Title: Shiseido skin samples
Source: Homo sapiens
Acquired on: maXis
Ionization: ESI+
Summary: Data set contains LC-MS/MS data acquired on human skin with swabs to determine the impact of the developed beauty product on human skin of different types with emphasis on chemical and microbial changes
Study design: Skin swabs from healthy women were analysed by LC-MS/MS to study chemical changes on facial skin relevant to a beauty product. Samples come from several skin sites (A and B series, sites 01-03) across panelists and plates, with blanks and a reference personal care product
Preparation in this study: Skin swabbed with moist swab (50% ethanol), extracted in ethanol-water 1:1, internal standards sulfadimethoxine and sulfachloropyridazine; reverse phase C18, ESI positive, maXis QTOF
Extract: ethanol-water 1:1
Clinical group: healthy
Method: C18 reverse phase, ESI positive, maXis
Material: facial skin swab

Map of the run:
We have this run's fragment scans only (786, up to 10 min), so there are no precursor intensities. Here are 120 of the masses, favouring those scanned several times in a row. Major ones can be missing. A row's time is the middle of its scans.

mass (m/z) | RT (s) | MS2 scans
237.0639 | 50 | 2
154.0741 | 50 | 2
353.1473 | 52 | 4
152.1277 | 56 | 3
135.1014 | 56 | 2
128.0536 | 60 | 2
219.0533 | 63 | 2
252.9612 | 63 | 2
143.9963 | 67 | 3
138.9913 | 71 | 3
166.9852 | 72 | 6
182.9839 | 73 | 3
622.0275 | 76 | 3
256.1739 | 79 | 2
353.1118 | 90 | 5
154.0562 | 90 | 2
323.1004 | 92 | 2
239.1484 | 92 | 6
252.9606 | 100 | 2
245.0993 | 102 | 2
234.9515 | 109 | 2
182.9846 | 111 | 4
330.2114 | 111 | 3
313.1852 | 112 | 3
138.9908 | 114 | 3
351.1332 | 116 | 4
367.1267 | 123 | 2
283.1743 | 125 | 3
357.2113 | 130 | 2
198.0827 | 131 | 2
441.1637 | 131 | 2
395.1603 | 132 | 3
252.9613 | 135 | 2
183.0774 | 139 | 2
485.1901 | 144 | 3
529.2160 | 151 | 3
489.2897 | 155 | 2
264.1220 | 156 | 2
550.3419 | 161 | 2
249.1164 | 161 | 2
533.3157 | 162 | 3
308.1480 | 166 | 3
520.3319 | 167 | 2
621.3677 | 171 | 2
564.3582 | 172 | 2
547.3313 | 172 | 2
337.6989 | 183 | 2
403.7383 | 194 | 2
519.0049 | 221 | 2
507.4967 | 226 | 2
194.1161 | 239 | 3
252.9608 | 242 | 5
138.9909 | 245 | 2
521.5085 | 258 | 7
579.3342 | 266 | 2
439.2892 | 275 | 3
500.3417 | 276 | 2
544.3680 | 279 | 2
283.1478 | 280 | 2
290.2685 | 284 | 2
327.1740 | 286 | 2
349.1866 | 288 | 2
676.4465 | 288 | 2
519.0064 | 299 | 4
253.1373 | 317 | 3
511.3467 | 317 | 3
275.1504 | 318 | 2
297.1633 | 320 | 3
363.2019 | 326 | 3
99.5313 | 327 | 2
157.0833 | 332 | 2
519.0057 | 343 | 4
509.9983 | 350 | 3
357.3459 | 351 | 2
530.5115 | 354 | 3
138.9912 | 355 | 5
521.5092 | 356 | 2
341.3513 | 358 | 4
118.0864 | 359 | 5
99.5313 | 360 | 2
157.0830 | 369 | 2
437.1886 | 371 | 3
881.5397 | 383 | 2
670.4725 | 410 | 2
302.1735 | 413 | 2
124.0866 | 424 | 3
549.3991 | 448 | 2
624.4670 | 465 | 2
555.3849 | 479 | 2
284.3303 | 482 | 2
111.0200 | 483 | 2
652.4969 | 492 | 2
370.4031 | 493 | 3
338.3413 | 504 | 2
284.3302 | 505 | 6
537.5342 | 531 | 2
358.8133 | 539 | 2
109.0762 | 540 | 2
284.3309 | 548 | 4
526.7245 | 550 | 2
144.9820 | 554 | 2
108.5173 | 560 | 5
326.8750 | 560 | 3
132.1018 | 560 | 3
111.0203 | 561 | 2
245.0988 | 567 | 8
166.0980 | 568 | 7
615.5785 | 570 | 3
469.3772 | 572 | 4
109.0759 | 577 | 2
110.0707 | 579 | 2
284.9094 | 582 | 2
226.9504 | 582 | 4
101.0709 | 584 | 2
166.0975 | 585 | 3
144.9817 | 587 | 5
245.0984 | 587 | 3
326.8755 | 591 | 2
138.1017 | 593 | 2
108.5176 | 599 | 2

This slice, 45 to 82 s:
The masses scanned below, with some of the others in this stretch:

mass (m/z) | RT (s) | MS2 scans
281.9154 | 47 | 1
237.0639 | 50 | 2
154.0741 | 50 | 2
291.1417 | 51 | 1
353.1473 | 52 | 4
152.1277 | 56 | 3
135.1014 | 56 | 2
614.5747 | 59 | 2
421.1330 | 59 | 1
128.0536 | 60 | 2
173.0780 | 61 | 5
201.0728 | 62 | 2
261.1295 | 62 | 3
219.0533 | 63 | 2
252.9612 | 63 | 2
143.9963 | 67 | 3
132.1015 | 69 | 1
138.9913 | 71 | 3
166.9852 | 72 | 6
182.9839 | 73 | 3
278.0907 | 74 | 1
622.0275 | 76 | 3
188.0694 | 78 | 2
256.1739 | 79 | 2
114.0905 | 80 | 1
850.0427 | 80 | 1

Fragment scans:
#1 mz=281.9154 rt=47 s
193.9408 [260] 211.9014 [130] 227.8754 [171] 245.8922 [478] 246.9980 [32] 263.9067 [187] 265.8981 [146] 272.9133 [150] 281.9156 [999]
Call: Likely inorganic or metal-containing ion. A better scan would help confirm this.

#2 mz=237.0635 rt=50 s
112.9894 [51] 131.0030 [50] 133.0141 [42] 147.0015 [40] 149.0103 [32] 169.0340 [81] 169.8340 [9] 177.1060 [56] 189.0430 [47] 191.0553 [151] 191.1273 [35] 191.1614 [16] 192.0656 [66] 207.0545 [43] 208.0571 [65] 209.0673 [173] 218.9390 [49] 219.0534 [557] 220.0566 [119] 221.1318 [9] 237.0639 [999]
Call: Ion formula probably C14H9N2O2+. A better scan would help confirm this.

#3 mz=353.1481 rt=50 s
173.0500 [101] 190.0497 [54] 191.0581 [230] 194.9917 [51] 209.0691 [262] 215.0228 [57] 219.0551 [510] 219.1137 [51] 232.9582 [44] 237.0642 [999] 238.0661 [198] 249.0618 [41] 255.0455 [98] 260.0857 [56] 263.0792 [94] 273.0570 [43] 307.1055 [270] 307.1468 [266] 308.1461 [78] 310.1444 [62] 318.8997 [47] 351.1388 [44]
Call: Ion formula probably C20H21N2O4+.
Peak formulas, by exact mass: 310.1444 C19H20NO3+ loss of HNCO; 307.1468 C19H19N2O2+ loss of CH2O2; 307.1055 C18H15N2O3+ loss of C2H6O; 263.0792 C16H11N2O2+ loss of C4H10O2; 237.0642 C14H9N2O2+ loss of C6H12O2; 219.1137 C12H15N2O2+ loss of C8H6O2; 190.0497 C10H8NO3+ loss of C10H13NO

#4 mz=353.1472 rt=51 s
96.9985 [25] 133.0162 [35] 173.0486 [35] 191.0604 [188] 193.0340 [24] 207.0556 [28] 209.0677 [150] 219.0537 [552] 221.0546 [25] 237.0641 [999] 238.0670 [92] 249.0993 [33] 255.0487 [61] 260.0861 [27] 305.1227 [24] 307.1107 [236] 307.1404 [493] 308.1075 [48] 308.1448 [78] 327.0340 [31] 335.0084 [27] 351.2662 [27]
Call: Ion formula probably C20H21N2O4+.
Peak formulas, by exact mass: 307.1107 C18H15N2O3+ loss of C2H6O; 237.0641 C14H9N2O2+ loss of C6H12O2; 191.0604 C13H7N2+ loss of C7H14O4

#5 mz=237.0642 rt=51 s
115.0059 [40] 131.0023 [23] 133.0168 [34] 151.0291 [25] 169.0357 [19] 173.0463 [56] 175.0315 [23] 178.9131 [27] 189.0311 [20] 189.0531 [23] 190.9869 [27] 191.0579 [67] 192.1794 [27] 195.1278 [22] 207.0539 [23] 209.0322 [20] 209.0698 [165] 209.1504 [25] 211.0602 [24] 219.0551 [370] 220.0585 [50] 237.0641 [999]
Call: Likely metal adduct ion.

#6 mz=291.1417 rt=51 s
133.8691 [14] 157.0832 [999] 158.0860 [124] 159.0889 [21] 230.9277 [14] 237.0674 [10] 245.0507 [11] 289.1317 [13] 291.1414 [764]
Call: Likely formula C11H24O7 ([M+Na]+, ion C11H24NaO7+). This ion alone may not settle the call.
Peak formulas, by exact mass: 291.1414 C11H24NaO7+ (precursor); 157.0832 C6H14NaO3+ loss of C5H10O4

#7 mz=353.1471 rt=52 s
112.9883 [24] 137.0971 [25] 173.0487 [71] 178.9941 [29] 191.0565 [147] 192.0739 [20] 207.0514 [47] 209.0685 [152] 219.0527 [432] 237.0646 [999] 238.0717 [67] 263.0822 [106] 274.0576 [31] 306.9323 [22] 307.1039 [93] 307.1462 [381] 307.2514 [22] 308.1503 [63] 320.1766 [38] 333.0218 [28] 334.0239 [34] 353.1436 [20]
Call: Ion formula probably C20H21N2O4+.
Peak formulas, by exact mass: 307.1462 C19H19N2O2+ loss of CH2O2; 263.0822 C16H11N2O2+ loss of C4H10O2; 237.0646 C14H9N2O2+ loss of C6H12O2

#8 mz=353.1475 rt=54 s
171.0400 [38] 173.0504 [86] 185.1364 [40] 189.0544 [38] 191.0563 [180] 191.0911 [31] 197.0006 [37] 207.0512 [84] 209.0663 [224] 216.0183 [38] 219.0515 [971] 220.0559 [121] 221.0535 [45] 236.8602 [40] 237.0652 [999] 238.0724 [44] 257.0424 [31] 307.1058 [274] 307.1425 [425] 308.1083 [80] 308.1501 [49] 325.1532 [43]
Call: Ion formula probably C20H21N2O4+.
Peak formulas, by exact mass: 325.1532 C19H21N2O3+ loss of CO; 307.1425 C19H19N2O2+ loss of CH2O2; 307.1058 C18H15N2O3+ loss of C2H6O; 237.0652 C14H9N2O2+ loss of C6H12O2; 221.0535 C10H9N2O4+ loss of C10H12

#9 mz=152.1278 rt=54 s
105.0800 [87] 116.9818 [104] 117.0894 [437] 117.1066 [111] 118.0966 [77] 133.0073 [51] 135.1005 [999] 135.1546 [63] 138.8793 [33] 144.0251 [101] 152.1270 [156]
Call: Likely formula C6H14O3 ([M+NH4]+, ion C6H18NO3+).
Peak formulas, by exact mass: 152.1270 C6H18NO3+ (precursor); 135.1005 C6H15O3+ loss of NH3; 117.0894 C6H13O2+ loss of H2O + NH3
Chance of each structure for C6H14O3 [M+NH4]+: 17% 1,1'-oxydi-2-propanol, CC(O)COCC(C)O; 12% poly(propylene glycol) macromolecule, CC(O)COC(C)CO; 7% 3-(3-hydroxypropoxy)propan-1-ol, OCCCOCCCO; 64% not listed

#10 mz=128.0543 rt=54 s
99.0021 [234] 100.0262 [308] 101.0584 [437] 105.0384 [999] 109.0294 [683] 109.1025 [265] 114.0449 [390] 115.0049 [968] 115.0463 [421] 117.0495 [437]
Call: Ion formula probably C6H10NS+. A better scan would help confirm this. Some main peaks are unassigned, so the spectrum may be mixed.

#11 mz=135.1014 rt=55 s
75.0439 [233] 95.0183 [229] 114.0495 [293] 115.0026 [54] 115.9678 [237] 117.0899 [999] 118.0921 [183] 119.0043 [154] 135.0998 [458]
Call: Comes out with scan 9, and the two masses fit one molecule, C6H14O3, as [M+NH4]+ there and [M+H]+ here. So this ion is probably C6H15O3+.
Peak formulas, by exact mass: 135.0998 C6H15O3+ (precursor); 117.0899 C6H13O2+ loss of H2O; 75.0439 C3H7O2+ loss of C3H8O
Chance of each structure for C6H14O3 [M+H]+: 12% 1-propylperoxypropan-1-ol, CCCOOC(O)CC; 5% 4-ethylperoxybutan-2-ol, CCOOCCC(C)O; 3% 2-hydroperoxyhexan-3-ol, CCCC(O)C(C)OO; 80% not listed

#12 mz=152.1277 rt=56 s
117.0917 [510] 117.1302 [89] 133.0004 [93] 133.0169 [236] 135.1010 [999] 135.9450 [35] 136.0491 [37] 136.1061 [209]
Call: Likely formula C6H14O3 ([M+NH4]+, ion C6H18NO3+). Likely class: Organooxygen compounds.
Peak formulas, by exact mass: 135.1010 C6H15O3+ loss of NH3; 117.0917 C6H13O2+ loss of H2O + NH3
Chance of each structure for C6H14O3 [M+NH4]+: 17% 1,1'-oxydi-2-propanol, CC(O)COCC(C)O; 12% poly(propylene glycol) macromolecule, CC(O)COC(C)CO; 7% 3-(3-hydroxypropoxy)propan-1-ol, OCCCOCCCO; 64% not listed

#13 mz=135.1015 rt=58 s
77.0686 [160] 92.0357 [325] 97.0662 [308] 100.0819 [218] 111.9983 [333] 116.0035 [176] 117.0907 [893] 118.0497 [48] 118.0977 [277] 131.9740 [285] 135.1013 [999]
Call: Comes out with scan 9, and together they fit one molecule, C6H14O3, as [M+NH4]+ there and [M+H]+ here. The ion is then C6H15O3+.

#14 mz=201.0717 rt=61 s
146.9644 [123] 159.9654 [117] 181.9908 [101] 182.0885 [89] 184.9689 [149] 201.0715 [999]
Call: Likely inorganic or metal-containing ion. A better scan would help confirm this.

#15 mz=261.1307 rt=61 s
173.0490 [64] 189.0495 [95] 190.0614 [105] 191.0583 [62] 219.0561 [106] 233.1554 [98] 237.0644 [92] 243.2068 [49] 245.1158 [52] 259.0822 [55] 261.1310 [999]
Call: Ion formula probably C10H22NaO6+. This ion alone may not settle the call.

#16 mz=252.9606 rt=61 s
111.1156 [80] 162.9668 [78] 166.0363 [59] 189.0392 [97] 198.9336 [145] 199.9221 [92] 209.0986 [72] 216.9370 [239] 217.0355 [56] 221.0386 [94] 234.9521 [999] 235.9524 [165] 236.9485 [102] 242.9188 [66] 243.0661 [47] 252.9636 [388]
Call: Likely inorganic or metal-containing ion.

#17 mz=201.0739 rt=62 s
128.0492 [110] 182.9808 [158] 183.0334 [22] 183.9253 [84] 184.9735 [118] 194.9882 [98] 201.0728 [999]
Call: Likely inorganic or metal-containing ion. A better scan would help confirm this.

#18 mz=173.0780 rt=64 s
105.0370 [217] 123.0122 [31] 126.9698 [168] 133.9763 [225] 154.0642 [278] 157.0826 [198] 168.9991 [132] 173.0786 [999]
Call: Ion formula probably C6H14NaO4+. This ion alone may not settle the call.

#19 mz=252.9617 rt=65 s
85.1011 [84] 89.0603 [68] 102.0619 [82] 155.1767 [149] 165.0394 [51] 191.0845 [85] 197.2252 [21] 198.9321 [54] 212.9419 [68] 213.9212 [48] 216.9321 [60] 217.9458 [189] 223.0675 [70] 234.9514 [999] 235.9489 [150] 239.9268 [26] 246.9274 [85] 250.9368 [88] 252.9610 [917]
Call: Likely inorganic or metal-containing ion. A better scan would help confirm this.

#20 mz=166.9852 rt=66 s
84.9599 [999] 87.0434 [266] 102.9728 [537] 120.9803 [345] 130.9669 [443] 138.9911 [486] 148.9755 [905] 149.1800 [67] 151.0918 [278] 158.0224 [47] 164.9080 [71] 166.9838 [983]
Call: Likely inorganic or metal-containing ion.

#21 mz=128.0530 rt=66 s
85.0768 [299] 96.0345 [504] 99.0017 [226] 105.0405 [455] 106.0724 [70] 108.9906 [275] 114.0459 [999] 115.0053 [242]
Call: Ion formula probably C6H10NS+. A better scan would help confirm this. Some main peaks are unassigned, so the spectrum may be mixed.

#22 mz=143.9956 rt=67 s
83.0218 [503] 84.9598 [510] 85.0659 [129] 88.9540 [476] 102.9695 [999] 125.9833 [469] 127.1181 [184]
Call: Likely inorganic or metal-containing ion.

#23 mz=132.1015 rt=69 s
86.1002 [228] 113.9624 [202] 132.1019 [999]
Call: The ion is C6H14NO2+. A better scan would help confirm this.

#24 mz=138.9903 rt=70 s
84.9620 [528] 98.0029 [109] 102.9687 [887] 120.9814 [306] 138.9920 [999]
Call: Likely calcium adduct ion: CaCH7O5+.

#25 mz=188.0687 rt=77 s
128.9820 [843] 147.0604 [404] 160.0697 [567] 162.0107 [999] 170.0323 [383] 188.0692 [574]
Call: Ion formula probably C11H10NO2+. A better scan would help confirm this. Some main peaks are unassigned, so the spectrum may be mixed.

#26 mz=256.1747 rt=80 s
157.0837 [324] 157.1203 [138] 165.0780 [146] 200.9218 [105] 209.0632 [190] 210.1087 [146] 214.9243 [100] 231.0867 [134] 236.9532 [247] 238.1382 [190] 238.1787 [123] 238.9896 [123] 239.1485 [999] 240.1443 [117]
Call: The ion is C10H26NO6+. A better scan would help confirm this. Some main peaks are unassigned, so the spectrum may be mixed.

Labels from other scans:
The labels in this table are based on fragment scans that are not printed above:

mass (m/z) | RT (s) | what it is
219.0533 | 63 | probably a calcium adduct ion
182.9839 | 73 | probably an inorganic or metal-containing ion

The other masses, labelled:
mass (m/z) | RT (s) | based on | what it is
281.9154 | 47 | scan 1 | probably an inorganic or metal-containing ion
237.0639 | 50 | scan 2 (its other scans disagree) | tentatively C14H9N2O2+
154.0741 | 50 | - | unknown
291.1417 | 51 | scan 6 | probably C11H24O7 [M+Na]+
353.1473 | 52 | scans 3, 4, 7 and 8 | tentatively C20H21N2O4+
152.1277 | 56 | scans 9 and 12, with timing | probably [M+NH4]+ of the molecule that gives 135.1014 (C6H14O3)
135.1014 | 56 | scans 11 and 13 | probably C6H14O3 [M+H]+
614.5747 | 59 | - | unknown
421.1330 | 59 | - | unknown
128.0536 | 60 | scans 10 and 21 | tentatively C6H10NS+ (the spectrum may be mixed)
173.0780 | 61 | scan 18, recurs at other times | tentatively C6H14NaO4+ (perhaps background, or a peak's tail)
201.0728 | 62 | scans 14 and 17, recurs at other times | probably an inorganic or metal-containing ion (perhaps background, or a peak's tail)
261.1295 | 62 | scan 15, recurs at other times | tentatively C10H22NaO6+ (perhaps background, or a peak's tail)
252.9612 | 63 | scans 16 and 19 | probably an inorganic or metal-containing ion
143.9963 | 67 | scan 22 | probably an inorganic or metal-containing ion
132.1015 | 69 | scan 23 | probably C6H14NO2+
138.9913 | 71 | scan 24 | probably a calcium adduct ion
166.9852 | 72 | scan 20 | probably an inorganic or metal-containing ion
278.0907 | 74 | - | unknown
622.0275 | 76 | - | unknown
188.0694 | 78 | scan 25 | tentatively C11H10NO2+ (the spectrum may be mixed)
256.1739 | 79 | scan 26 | probably C10H26NO6+ (the spectrum may be mixed)
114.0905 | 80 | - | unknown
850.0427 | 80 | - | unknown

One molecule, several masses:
- At 56 s, 2 masses probably come from one molecule, C6H14O3: 135.1014 [M+H]+ and 152.1277 [M+NH4]+.